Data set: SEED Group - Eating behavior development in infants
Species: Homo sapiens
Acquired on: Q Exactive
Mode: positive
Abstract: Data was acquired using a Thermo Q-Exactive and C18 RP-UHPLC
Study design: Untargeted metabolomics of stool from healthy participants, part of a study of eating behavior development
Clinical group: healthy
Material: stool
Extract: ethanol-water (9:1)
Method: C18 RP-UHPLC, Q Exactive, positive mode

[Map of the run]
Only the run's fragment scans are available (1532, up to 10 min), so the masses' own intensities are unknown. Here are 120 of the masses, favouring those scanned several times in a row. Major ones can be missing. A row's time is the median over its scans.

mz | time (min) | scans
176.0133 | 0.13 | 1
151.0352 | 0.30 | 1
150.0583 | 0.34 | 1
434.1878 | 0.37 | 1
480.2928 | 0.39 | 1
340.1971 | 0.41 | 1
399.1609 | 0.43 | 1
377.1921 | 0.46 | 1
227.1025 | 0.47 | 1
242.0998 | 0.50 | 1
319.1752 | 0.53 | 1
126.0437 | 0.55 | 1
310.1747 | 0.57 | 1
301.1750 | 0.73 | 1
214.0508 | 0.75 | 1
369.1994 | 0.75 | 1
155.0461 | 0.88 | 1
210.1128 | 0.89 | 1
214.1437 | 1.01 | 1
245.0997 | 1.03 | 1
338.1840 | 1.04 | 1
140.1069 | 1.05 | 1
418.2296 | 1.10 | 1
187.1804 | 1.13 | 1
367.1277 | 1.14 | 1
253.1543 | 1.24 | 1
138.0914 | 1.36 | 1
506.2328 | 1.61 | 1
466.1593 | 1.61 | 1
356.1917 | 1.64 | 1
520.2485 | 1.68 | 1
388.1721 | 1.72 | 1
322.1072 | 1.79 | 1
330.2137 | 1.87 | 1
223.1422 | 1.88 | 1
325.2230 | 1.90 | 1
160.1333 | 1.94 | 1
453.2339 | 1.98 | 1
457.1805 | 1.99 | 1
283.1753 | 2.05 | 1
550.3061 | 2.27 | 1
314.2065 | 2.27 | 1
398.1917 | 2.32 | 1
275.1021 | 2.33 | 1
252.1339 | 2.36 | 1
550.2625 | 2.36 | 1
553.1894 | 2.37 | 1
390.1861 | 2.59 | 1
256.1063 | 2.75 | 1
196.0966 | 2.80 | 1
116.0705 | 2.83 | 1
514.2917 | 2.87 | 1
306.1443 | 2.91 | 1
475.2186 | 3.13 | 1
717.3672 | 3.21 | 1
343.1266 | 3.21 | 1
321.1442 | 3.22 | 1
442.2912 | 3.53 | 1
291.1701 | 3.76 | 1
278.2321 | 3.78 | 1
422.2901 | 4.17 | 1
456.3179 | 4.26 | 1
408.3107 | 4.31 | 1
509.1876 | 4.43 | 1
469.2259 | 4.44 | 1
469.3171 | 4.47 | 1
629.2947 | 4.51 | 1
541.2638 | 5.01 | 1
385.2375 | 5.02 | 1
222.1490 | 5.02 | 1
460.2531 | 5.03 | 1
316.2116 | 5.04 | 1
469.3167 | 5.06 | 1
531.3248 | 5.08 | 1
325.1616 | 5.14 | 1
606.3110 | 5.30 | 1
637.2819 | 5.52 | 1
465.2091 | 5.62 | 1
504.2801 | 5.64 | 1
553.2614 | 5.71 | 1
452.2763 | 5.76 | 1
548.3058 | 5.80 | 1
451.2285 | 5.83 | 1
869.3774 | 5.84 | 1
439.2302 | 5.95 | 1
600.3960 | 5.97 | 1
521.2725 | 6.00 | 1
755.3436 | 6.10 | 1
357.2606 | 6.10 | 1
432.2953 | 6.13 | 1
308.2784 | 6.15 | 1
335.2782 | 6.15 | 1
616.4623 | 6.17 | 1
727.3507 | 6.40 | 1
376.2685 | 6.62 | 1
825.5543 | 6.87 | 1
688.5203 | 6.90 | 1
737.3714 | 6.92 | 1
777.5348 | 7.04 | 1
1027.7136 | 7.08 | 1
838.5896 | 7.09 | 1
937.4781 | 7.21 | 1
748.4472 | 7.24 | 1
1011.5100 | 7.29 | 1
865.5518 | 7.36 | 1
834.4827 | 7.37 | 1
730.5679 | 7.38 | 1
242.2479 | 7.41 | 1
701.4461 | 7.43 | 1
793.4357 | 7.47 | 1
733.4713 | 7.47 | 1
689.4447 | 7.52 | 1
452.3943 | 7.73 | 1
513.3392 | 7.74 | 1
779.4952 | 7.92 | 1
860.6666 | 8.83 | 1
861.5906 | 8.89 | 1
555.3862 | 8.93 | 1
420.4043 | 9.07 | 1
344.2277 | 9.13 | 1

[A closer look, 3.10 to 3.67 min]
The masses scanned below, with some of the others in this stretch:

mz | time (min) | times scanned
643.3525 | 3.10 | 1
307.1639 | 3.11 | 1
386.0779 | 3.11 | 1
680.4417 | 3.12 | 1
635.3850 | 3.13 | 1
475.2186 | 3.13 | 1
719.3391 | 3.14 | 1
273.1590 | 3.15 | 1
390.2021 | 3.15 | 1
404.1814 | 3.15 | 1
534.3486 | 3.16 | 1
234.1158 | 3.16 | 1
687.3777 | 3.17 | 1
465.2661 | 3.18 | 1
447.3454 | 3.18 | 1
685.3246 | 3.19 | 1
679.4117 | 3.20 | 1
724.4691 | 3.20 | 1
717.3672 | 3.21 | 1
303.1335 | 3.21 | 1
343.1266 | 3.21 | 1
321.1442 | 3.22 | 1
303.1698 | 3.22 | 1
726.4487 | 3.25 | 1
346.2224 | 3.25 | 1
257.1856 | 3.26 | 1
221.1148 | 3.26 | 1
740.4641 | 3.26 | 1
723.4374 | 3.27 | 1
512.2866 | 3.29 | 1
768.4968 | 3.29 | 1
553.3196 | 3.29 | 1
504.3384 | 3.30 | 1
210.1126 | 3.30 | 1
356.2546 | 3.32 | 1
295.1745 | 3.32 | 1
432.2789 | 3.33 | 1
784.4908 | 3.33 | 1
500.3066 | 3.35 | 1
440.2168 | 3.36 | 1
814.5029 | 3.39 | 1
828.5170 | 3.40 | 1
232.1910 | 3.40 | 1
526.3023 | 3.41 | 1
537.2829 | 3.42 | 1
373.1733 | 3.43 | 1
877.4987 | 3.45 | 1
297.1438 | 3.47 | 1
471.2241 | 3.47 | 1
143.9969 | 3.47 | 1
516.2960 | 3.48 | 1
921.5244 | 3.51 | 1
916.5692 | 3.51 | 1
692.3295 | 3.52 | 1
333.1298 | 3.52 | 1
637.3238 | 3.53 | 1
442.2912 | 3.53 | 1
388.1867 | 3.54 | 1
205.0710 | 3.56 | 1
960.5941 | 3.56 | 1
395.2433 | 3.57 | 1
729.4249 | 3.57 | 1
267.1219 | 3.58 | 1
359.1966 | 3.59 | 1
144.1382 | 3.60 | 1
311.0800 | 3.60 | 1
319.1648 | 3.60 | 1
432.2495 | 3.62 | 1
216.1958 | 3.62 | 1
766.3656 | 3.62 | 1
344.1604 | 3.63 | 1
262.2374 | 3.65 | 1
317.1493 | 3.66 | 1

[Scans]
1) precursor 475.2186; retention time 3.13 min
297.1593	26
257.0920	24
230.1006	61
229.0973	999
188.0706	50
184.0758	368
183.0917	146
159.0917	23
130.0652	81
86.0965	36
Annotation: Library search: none. Ranked ion formulas (unconfirmed): C23H31N4O7+, score 0.25. By mass alone: 130.0652 C9H8N+.

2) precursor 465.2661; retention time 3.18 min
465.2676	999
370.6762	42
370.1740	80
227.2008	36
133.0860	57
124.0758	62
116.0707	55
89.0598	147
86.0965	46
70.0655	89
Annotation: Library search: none. No confident formula. By mass alone: 124.0758 C7H10NO+, 116.0707 C5H10NO2+, 89.0598 C4H9O2+, 86.0965 C5H12N+, 70.0655 C4H8N+. Often a marker: 89.0598 (polyethylene glycol unit), 86.0965 (leucine or isoleucine immonium), 70.0655 (proline immonium); isomers are possible.

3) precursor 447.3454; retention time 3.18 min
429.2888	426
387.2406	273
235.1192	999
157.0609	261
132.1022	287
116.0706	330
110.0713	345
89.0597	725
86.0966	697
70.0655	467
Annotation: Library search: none. No confident formula. By mass alone: 157.0609 C6H9N2O3+, 132.1022 C6H14NO2+, 116.0706 C5H10NO2+, 110.0713 C5H8N3+, 89.0597 C4H9O2+, 86.0966 C5H12N+, 70.0655 C4H8N+. Often a marker: 110.0713 (histidine immonium), 89.0597 (polyethylene glycol unit), 86.0966 (leucine or isoleucine immonium); isomers are possible.

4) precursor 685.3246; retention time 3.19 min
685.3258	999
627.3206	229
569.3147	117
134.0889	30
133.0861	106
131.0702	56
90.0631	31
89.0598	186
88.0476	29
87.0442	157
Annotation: Tentative composition C28H54NaO17+. (p = 0.51).
Peaks:
m/z 685.3258 C28H54NaO17+ (precursor)
m/z 131.0702 C6H11O3+
m/z 89.0598 C4H9O2+
m/z 87.0442 C4H7O2+

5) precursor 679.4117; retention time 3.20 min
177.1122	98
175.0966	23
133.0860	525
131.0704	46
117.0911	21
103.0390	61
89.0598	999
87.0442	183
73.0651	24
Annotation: Likely HO-PEG15-OH, OCCOCCOCCOCCOCCOCCOCCOCCOCCOCCOCCOCCOCCOCCOCCO (C30H62O16, [M+H]+). (p = 0.86).
Ranked candidates for C30H62O16 [M+H]+:
HO-PEG15-OH, OCCOCCOCCOCCOCCOCCOCCOCCOCCOCCOCCOCCOCCOCCOCCO (0.86)
other (0.14)
Peaks:
m/z 177.1122 C8H17O4+ (piece *CCOCCOCCOCCO)
m/z 131.0704 C6H11O3+
m/z 103.0390 C4H7O3+
m/z 89.0598 C4H9O2+ (piece *CCOCCO)
m/z 87.0442 C4H7O2+

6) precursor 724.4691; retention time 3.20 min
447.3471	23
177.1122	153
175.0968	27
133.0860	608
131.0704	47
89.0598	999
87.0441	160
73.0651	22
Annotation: Tentative composition C32H70NO16+. (p = 0.59).
Ranked candidates for C32H66O16 [M+NH4]+:
OCCOCCOCCOCCOCCOCCOCCOCCCCOCCOCCOCCOCCOCCOCCOCCO (in silico) (0.11)
CCOCCOCCOCCOCCOCCOCCOCCOCCOCCOCCOCCOCCOCCOCCOCCO (0.04)
other (0.85)
Peaks:
m/z 177.1122 C8H17O4+
m/z 131.0704 C6H11O3+
m/z 89.0598 C4H9O2+
m/z 87.0441 C4H7O2+

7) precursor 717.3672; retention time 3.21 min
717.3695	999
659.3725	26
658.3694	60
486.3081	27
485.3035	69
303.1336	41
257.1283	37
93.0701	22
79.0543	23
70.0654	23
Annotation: Appears at about the same time as scan 5, and the two masses fit one molecule, C30H62O16, as [M+H]+ there and [M+K]+ here. From this scan alone: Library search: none. No confident formula. By mass alone: 93.0701 C7H9+, 79.0543 C6H7+, 70.0654 C4H8N+. Often a marker: 70.0654 (proline immonium); isomers are possible.

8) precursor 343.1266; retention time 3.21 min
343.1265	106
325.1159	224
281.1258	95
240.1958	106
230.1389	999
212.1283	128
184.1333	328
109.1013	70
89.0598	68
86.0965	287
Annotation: Tentative composition C16H20N2NaO5+.

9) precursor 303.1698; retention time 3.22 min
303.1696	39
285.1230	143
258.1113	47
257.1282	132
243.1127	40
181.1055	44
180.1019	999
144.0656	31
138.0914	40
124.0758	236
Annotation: Tentative composition C17H23N2O3+. (p = 0.75).
Peaks:
m/z 303.1696 C17H23N2O3+ (precursor)
m/z 257.1282 C15H17N2O2+ loss of C2H6O
m/z 180.1019 C10H14NO2+ loss of C7H9NO
m/z 138.0914 C8H12NO+ loss of C9H11NO2
m/z 124.0758 C7H10NO+ loss of C10H13NO2

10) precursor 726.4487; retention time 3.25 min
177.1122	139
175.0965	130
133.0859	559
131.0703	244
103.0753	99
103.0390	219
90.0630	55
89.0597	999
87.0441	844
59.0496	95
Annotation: C31H68NO17+; most likely C31H64O17 as [M+NH4]+. No structure assigned. (p = 0.71).
Peaks:
m/z 177.1122 C8H17O4+
m/z 175.0965 C8H15O4+
m/z 131.0703 C6H11O3+
m/z 103.0753 C5H11O2+
m/z 103.0390 C4H7O3+
m/z 89.0597 C4H9O2+
m/z 87.0441 C4H7O2+
m/z 59.0496 C3H7O+

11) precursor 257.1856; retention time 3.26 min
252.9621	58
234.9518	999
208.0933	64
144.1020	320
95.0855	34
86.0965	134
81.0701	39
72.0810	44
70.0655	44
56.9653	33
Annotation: Tentative composition C13H25N2O3+. This spectrum alone may not be enough to confirm it. Much of the strong signal is not assigned to this ion.

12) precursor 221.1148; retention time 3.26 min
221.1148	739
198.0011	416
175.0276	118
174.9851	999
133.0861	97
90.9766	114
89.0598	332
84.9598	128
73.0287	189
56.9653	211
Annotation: Tentative composition C11H18NaO3+. Another ion of the same compound would help confirm this. Much of the strong signal is not assigned to this ion.

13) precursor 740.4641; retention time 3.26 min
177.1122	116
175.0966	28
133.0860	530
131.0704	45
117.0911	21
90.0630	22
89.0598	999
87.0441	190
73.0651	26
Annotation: Likely HO-PEG16-OH, OCCOCCOCCOCCOCCOCCOCCOCCOCCOCCOCCOCCOCCOCCOCCOCCO (C32H66O17, [M+NH4]+). (p = 0.84). Likely class: Organooxygen compounds.
Ranked candidates for C32H66O17 [M+NH4]+:
HO-PEG16-OH, OCCOCCOCCOCCOCCOCCOCCOCCOCCOCCOCCOCCOCCOCCOCCOCCO (0.84)
other (0.16)
Peaks:
m/z 177.1122 C8H17O4+ (piece *CCOCCOCCOCCO)
m/z 131.0704 C6H11O3+
m/z 89.0598 C4H9O2+ (piece *CCOCCO)
m/z 87.0441 C4H7O2+

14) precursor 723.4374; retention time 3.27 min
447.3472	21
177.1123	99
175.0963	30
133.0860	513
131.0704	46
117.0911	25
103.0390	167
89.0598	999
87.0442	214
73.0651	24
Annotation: Elutes with scan 13, and the two masses fit one molecule, C32H66O17, as [M+NH4]+ there and [M+H]+ here. C32H66O17, seen as [M+H]+; assigned to HO-PEG16-OH, OCCOCCOCCOCCOCCOCCOCCOCCOCCOCCOCCOCCOCCOCCOCCOCCO. (p = 0.94). Likely class: Organooxygen compounds.
Ranked candidates for C32H66O17 [M+H]+:
HO-PEG16-OH, OCCOCCOCCOCCOCCOCCOCCOCCOCCOCCOCCOCCOCCOCCOCCOCCO (0.94)
other (0.06)
Peaks:
m/z 177.1123 C8H17O4+ (piece *CCOCCOCCOCCO)
m/z 131.0704 C6H11O3+
m/z 103.0390 C4H7O3+
m/z 89.0598 C4H9O2+ (piece *CCOCCO)
m/z 87.0442 C4H7O2+

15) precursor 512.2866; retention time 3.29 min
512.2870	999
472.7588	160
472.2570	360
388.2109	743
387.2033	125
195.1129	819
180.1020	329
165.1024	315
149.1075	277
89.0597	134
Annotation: Tentative composition C27H38N5O5+. (p = 0.51).
Peaks:
m/z 512.2870 C27H38N5O5+ (precursor)
m/z 472.2570 C24H34N5O5+ loss of C3H4
m/z 388.2109 C22H30NO5+ loss of C5H8N4
m/z 387.2033 C20H27N4O4+ loss of C7H11NO
m/z 195.1129 C10H15N2O2+
m/z 180.1020 C10H14NO2+
m/z 165.1024 C9H13N2O+
m/z 149.1075 C9H13N2+

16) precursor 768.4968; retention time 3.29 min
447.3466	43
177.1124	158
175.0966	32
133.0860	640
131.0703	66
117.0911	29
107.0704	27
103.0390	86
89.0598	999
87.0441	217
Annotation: C34H74NO17+; most likely C34H70O17 as [M+NH4]+. No structure assigned. (p = 0.89).
Ranked candidates for C34H70O17 [M+NH4]+:
CCC(CO)(COCCOCCOCCOCCOCCOCCOCCO)COCCOCCOCCOCCOCCOCCOCCO (in silico) (0.07)
CCC(COCCOCCOCCOCCO)(COCCOCCOCCOCCOCCO)COCCOCCOCCOCCOCCO (in silico) (0.04)
other (0.89)
Peaks:
m/z 177.1124 C8H17O4+
m/z 131.0703 C6H11O3+
m/z 103.0390 C4H7O3+
m/z 89.0598 C4H9O2+
m/z 87.0441 C4H7O2+

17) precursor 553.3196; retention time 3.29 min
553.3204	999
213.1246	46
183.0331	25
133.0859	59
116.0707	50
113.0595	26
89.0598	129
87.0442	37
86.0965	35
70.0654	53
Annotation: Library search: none. No confident formula. By mass alone: 116.0707 C5H10NO2+, 113.0595 C6H9O2+, 89.0598 C4H9O2+, 87.0442 C4H7O2+, 86.0965 C5H12N+, 70.0654 C4H8N+. Often a marker: 89.0598 (polyethylene glycol unit), 86.0965 (leucine or isoleucine immonium), 70.0654 (proline immonium); isomers are possible.

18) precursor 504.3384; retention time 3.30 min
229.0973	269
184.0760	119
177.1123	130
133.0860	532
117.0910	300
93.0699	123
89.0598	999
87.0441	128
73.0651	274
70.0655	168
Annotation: Tentatively CCOCCOCCOCCOCCOCCOCCOCCOCCOCCOCCO (C22H46O11, [M+NH4]+). A better scan would help confirm this. (p = 0.56).
Ranked candidates for C22H46O11 [M+NH4]+:
CCOCCOCCOCCOCCOCCOCCOCCOCCOCCOCCO (0.56)
OCCOCCOCCOCCOCCCCOCCOCCOCCOCCOCCO (0.03)
other (0.41)
Peaks:
m/z 184.0760 C12H10NO+
m/z 177.1123 C8H17O4+
m/z 117.0910 C6H13O2+
m/z 93.0699 C7H9+
m/z 89.0598 C4H9O2+
m/z 87.0441 C4H7O2+
m/z 73.0651 C4H9O+

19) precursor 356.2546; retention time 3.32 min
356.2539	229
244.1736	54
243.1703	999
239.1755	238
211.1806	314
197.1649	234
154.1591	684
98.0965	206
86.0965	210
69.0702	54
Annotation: C18H34N3O4+; most likely C18H33N3O4 as [M+H]+. No structure assigned. (p = 0.80).
Peaks:
m/z 356.2539 C18H34N3O4+ (precursor)
m/z 243.1703 C12H23N2O3+ loss of C6H11NO
m/z 239.1755 C13H23N2O2+ loss of C5H11NO2
m/z 211.1806 C12H23N2O+ loss of C6H11NO3
m/z 197.1649 C11H21N2O+ loss of C7H13NO3
m/z 154.1591 C10H20N+
m/z 98.0965 C6H12N+
m/z 86.0965 C5H12N+
m/z 69.0702 C5H9+

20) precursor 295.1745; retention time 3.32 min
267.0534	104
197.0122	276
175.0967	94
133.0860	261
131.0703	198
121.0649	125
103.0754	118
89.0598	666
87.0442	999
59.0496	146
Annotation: Tentative composition C13H27O7+. (p = 0.73).
Ranked candidates for C13H26O7 [M+H]+:
COCCOCCOCCOCCOCCC(=O)OC (0.18)
other (0.82)
Peaks:
m/z 175.0967 C8H15O4+ loss of C5H12O3
m/z 131.0703 C6H11O3+ loss of C7H16O4
m/z 121.0649 C8H9O+
m/z 103.0754 C5H11O2+ loss of C8H16O5
m/z 89.0598 C4H9O2+
m/z 87.0442 C4H7O2+
m/z 59.0496 C3H7O+

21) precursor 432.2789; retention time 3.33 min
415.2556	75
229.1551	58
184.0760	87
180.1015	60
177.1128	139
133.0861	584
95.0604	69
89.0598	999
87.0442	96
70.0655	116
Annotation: Likely Nonaethylene glycol, OCCOCCOCCOCCOCCOCCOCCOCCOCCO (C18H38O10, [M+NH4]+). (p = 0.83).
Ranked candidates for C18H38O10 [M+NH4]+:
Nonaethylene glycol, OCCOCCOCCOCCOCCOCCOCCOCCOCCO (0.83)
other (0.17)
Peaks:
m/z 415.2556 C18H39O10+ loss of NH3
m/z 184.0760 C12H10NO+
m/z 180.1015 C10H14NO2+
m/z 177.1128 C8H17O4+ (piece *CCOCCOCCOCCO)
m/z 89.0598 C4H9O2+ (piece *CCOCCO)
m/z 87.0442 C4H7O2+

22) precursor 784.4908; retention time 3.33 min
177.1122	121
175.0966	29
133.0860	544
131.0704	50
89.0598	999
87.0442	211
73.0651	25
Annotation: Likely HO-PEG17-OH, OCCOCCOCCOCCOCCOCCOCCOCCOCCOCCOCCOCCOCCOCCOCCOCCOCCO (C34H70O18, [M+NH4]+). (p = 0.87).
Ranked candidates for C34H70O18 [M+NH4]+:
HO-PEG17-OH, OCCOCCOCCOCCOCCOCCOCCOCCOCCOCCOCCOCCOCCOCCOCCOCCOCCO (0.87)
other (0.13)
Peaks:
m/z 177.1122 C8H17O4+ (piece *CCOCCOCCOCCO)
m/z 131.0704 C6H11O3+
m/z 89.0598 C4H9O2+ (piece *CCOCCO)
m/z 87.0442 C4H7O2+

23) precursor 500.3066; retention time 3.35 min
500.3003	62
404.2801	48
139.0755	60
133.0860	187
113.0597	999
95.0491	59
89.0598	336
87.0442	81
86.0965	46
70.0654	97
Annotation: C22H46NO11+; most likely C22H42O11 as [M+NH4]+. No structure assigned. (p = 0.71).
Ranked candidates for C22H42O11 [M+NH4]+:
C=C(C)C(=O)OCCOCCOCCOCCOCCOCCOCCOCCOCCO (0.48)
other (0.52)
Peaks:
m/z 139.0755 C8H11O2+
m/z 113.0597 C6H9O2+
m/z 95.0491 C6H7O+
m/z 89.0598 C4H9O2+
m/z 87.0442 C4H7O2+

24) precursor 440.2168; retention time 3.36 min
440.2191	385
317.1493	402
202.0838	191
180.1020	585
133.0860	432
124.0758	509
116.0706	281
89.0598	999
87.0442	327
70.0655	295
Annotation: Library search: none. No confident formula. By mass alone: 124.0758 C7H10NO+, 116.0706 C5H10NO2+, 89.0598 C4H9O2+, 87.0442 C4H7O2+, 70.0655 C4H8N+. Often a marker: 89.0598 (polyethylene glycol unit), 70.0655 (proline immonium); isomers are possible.

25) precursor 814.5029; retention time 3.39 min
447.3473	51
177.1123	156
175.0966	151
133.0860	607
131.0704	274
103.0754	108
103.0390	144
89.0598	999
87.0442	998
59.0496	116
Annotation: C35H76NO19+; most likely C35H72O19 as [M+NH4]+. No structure assigned. A better scan would help confirm this. (p = 0.78).
Peaks:
m/z 447.3473 C28H47O4+
m/z 177.1123 C8H17O4+
m/z 175.0966 C8H15O4+
m/z 131.0704 C6H11O3+
m/z 103.0754 C5H11O2+
m/z 103.0390 C4H7O3+
m/z 89.0598 C4H9O2+
m/z 87.0442 C4H7O2+
m/z 59.0496 C3H7O+

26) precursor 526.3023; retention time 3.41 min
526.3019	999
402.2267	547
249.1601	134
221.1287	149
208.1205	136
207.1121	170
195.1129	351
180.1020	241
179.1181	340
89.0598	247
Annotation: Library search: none. No confident formula. By mass alone: 89.0598 C4H9O2+. Often a marker: 89.0598 (polyethylene glycol unit); isomers are possible.

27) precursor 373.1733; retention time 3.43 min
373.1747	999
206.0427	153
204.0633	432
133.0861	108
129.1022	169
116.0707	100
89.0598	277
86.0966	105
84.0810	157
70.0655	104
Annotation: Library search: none. Ranked ion formulas (unconfirmed): C18H26N2NaO5+, score 0.08. By mass alone: 129.1022 C6H13N2O+, 116.0707 C5H10NO2+, 89.0598 C4H9O2+, 86.0966 C5H12N+, 84.0810 C5H10N+, 70.0655 C4H8N+. Often a marker: 89.0598 (polyethylene glycol unit), 86.0966 (leucine or isoleucine immonium), 84.0810 (lysine or pipecolate immonium); isomers are possible.

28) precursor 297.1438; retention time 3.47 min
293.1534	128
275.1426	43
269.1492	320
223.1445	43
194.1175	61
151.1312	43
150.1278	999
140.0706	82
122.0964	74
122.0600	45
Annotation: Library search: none. Ranked ion formulas (unconfirmed): C14H21N2O5+, score 0.76. The first would be C14H20N2O5 as [M+H]+. If C14H21N2O5+: assigned product ions: 269.1492 C13H21N2O4+, 223.1445 C12H19N2O2+, 194.1175 C11H16NO2+, 150.1278 C10H16N+, 140.0706 C7H10NO2+, 122.0964 C8H12N+, 122.0600 C7H8NO+. Precursor loses CO to 269.1492.

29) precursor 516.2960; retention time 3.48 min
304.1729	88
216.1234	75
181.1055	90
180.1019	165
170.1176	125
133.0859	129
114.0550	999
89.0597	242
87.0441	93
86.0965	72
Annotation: Tentative composition C29H42NO7+. (p = 0.56).
Peaks:
m/z 216.1234 C10H18NO4+
m/z 180.1019 C10H14NO2+
m/z 170.1176 C9H16NO2+
m/z 114.0550 C5H8NO2+
m/z 87.0441 C4H7O2+
m/z 86.0965 C5H12N+

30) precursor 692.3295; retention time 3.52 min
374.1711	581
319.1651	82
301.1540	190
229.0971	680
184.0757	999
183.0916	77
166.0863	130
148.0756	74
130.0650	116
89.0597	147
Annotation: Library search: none. No confident formula. By mass alone: 130.0650 C9H8N+, 89.0597 C4H9O2+.

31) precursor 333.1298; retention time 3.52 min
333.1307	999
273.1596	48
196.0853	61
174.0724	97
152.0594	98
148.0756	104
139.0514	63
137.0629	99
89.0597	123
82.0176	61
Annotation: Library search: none. No confident formula. By mass alone: 89.0597 C4H9O2+. Often a marker: 89.0597 (polyethylene glycol unit); isomers are possible.

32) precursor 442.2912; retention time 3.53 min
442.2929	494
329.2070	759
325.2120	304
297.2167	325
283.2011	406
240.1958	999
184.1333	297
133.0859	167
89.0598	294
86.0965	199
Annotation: Tentative composition C22H40N3O6+. (p = 0.86). Likely class: Peptidomimetics.
Ranked candidates for C22H36N2O6 [M+NH4]+:
COC1C(OC(=O)NC(C(N)=O)C(C)C)CCC2(CO2)C1C1(C)OC1CC=C(C)C (0.25)
other (0.75)
Peaks:
m/z 442.2929 C22H40N3O6+ (precursor)
m/z 329.2070 C16H29N2O5+ loss of C6H11NO
m/z 325.2120 C17H29N2O4+ loss of C5H11NO2
m/z 297.2167 C16H29N2O3+ loss of C6H11NO3
m/z 283.2011 C15H27N2O3+ loss of C7H13NO3
m/z 240.1958 C14H26NO2+
m/z 184.1333 C10H18NO2+
m/z 86.0965 C5H12N+

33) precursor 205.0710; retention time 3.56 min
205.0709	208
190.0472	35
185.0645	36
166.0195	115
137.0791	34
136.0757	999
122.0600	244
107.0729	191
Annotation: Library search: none. No confident formula. By mass alone: 136.0757 C8H10NO+, 122.0600 C7H8NO+. Often a marker: 136.0757 (tyrosine immonium); isomers are possible.

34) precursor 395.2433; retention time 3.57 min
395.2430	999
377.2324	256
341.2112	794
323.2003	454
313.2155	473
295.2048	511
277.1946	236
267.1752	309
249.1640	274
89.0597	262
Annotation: Formula only (level 4): ion C22H35O6+; adduct uncertain.
Peaks:
m/z 395.2430 C22H35O6+ (precursor)
m/z 377.2324 C22H33O5+ loss of H2O
m/z 341.2112 C22H29O3+ loss of 3 H2O
m/z 323.2003 C22H27O2+
m/z 313.2155 C21H29O2+
m/z 295.2048 C21H27O+
m/z 277.1946 C21H25+
m/z 267.1752 C19H23O+
m/z 249.1640 C19H21+

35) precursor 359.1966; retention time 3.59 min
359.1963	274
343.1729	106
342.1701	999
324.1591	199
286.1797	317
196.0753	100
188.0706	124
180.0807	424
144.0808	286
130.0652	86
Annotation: Tentative composition C20H27N2O4+. (p = 0.78).
Peaks:
m/z 359.1963 C20H27N2O4+ (precursor)
m/z 342.1701 C20H24NO4+ loss of NH3
m/z 324.1591 C20H22NO3+ loss of H2O + NH3
m/z 286.1797 C18H24NO2+ loss of C2H3NO2
m/z 196.0753 C13H10NO+ loss of C7H17NO3
m/z 188.0706 C11H10NO2+ loss of C9H17NO2
m/z 180.0807 C13H10N+ loss of C7H17NO4
m/z 144.0808 C10H10N+
m/z 130.0652 C9H8N+

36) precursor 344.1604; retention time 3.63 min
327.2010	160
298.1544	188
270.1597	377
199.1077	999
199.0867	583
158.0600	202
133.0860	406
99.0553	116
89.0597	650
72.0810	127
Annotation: C18H22N3O4+; most likely C18H21N3O4 as [M+H]+. No structure assigned. (p = 0.82).
Peaks:
m/z 298.1544 C17H20N3O2+ loss of CH2O2
m/z 270.1597 C16H20N3O+ loss of C2H2O3
m/z 199.1077 C9H15N2O3+ loss of C9H7NO
m/z 199.0867 C12H11N2O+ loss of C6H11NO3
m/z 158.0600 C10H8NO+ loss of C8H14N2O3
m/z 99.0553 C4H7N2O+
m/z 72.0810 C4H10N+

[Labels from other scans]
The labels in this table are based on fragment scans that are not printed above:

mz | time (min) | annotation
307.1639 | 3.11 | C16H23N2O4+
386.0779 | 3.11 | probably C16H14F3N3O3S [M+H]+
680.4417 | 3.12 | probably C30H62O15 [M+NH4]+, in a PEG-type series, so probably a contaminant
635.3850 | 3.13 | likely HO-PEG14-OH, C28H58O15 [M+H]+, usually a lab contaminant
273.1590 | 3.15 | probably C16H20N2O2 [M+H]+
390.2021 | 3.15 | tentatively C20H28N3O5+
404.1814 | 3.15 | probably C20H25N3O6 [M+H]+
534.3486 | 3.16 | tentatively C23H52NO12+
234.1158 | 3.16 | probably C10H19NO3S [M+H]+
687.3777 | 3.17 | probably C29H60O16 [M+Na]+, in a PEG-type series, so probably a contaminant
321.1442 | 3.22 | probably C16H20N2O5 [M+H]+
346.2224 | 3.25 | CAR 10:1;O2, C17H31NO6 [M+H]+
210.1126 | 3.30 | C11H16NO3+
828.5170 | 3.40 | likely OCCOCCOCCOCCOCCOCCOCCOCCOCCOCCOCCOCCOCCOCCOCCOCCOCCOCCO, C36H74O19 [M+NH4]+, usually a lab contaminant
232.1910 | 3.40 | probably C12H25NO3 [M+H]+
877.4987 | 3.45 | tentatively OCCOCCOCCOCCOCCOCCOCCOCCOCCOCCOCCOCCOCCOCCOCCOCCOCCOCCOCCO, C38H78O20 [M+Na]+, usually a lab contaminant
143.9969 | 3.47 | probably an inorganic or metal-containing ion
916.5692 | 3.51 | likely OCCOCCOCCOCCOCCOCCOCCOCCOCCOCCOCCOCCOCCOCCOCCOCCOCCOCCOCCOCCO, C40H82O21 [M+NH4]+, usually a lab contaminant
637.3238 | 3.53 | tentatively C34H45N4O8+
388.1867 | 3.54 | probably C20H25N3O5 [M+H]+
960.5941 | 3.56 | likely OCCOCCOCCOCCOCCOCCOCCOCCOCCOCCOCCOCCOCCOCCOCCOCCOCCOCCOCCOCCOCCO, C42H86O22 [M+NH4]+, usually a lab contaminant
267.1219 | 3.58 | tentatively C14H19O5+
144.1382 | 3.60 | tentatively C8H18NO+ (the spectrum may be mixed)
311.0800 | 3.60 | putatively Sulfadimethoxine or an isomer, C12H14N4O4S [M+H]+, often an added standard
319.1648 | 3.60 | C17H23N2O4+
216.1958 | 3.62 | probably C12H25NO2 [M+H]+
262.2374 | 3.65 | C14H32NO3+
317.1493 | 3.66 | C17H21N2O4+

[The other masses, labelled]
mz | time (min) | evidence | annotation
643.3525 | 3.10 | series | probably an ethoxylated polymer, one of a series with steps of C2H4O
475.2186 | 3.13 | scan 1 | unknown
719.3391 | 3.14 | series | probably an ethoxylated polymer, one of a series with steps of C2H4O
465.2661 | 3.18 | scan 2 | unknown
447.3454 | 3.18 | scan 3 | unknown
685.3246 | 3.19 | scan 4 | tentatively C28H54NaO17+
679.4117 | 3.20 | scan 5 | likely HO-PEG15-OH, C30H62O16 [M+H]+, usually a lab contaminant
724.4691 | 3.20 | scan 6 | tentatively C32H70NO16+, in a PEG-type series, so probably a contaminant
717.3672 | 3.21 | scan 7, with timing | probably [M+K]+ of the molecule that gives 679.4117 (likely HO-PEG15-OH), usually a lab contaminant
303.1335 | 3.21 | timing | probably [M+H-H2O]+ of the molecule that gives 321.1442 (C16H20N2O5)
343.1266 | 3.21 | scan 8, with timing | probably [M+Na]+ of the molecule that gives 321.1442 (C16H20N2O5)
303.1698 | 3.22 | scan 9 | tentatively C17H23N2O3+
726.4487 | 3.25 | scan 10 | probably C31H64O17 [M+NH4]+
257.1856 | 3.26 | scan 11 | tentatively C13H25N2O3+ (the spectrum may be mixed)
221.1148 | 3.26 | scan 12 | tentatively C11H18NaO3+ (the spectrum may be mixed)
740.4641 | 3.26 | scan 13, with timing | probably [M+NH4]+ of the molecule that gives 723.4374 (HO-PEG16-OH), usually a lab contaminant
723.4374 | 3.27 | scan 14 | HO-PEG16-OH, C32H66O17 [M+H]+, usually a lab contaminant
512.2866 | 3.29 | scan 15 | tentatively C27H38N5O5+
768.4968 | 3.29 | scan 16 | probably C34H70O17 [M+NH4]+, in a PEG-type series, so probably a contaminant
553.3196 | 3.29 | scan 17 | unknown
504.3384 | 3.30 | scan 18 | tentatively CCOCCOCCOCCOCCOCCOCCOCCOCCOCCOCCO, C22H46O11 [M+NH4]+, usually a lab contaminant
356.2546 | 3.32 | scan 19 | probably C18H33N3O4 [M+H]+
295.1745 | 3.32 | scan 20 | tentatively C13H27O7+
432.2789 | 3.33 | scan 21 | likely Nonaethylene glycol, C18H38O10 [M+NH4]+, usually a lab contaminant
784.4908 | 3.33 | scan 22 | likely HO-PEG17-OH, C34H70O18 [M+NH4]+, usually a lab contaminant
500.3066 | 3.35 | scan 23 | probably C22H42O11 [M+NH4]+
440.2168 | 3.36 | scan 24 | unknown
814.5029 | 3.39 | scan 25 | probably C35H72O19 [M+NH4]+
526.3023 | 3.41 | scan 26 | unknown
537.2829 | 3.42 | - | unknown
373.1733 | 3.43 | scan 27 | unknown
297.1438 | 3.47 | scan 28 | unknown
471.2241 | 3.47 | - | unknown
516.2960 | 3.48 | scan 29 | tentatively C29H42NO7+
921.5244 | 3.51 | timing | probably [M+Na]+ of the molecule that gives 916.5692 (C40H82O21), usually a lab contaminant
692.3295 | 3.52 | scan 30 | unknown
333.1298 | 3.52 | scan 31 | unknown
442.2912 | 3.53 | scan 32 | tentatively C22H40N3O6+
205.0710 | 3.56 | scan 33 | unknown
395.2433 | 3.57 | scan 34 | C22H35O6+
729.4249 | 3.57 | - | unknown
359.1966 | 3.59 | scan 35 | tentatively C20H27N2O4+
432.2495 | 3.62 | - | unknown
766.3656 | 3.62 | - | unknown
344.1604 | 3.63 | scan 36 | probably C18H21N3O4 [M+H]+

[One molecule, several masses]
- At 3.20 min, 2 masses probably come from one molecule, likely HO-PEG15-OH (C30H62O16), usually a lab contaminant: 679.4117 [M+H]+ and 717.3672 [M+K]+.
- At 3.22 min, 3 masses probably come from one molecule, C16H20N2O5: 321.1442 [M+H]+, 343.1266 [M+Na]+ and 303.1335 [M+H-H2O]+.
- At 3.27 min, 2 masses probably come from one molecule, HO-PEG16-OH (C32H66O17), usually a lab contaminant: 723.4374 [M+H]+ and 740.4641 [M+NH4]+.
- At 3.51 min, 2 masses probably come from one molecule, likely OCCOCCOCCOCCOCCOCCOCCOCCOCCOCCOCCOCCOCCOCCOCCOCCOCCOCCOCCOCCO (C40H82O21), usually a lab contaminant: 916.5692 [M+NH4]+ and 921.5244 [M+Na]+.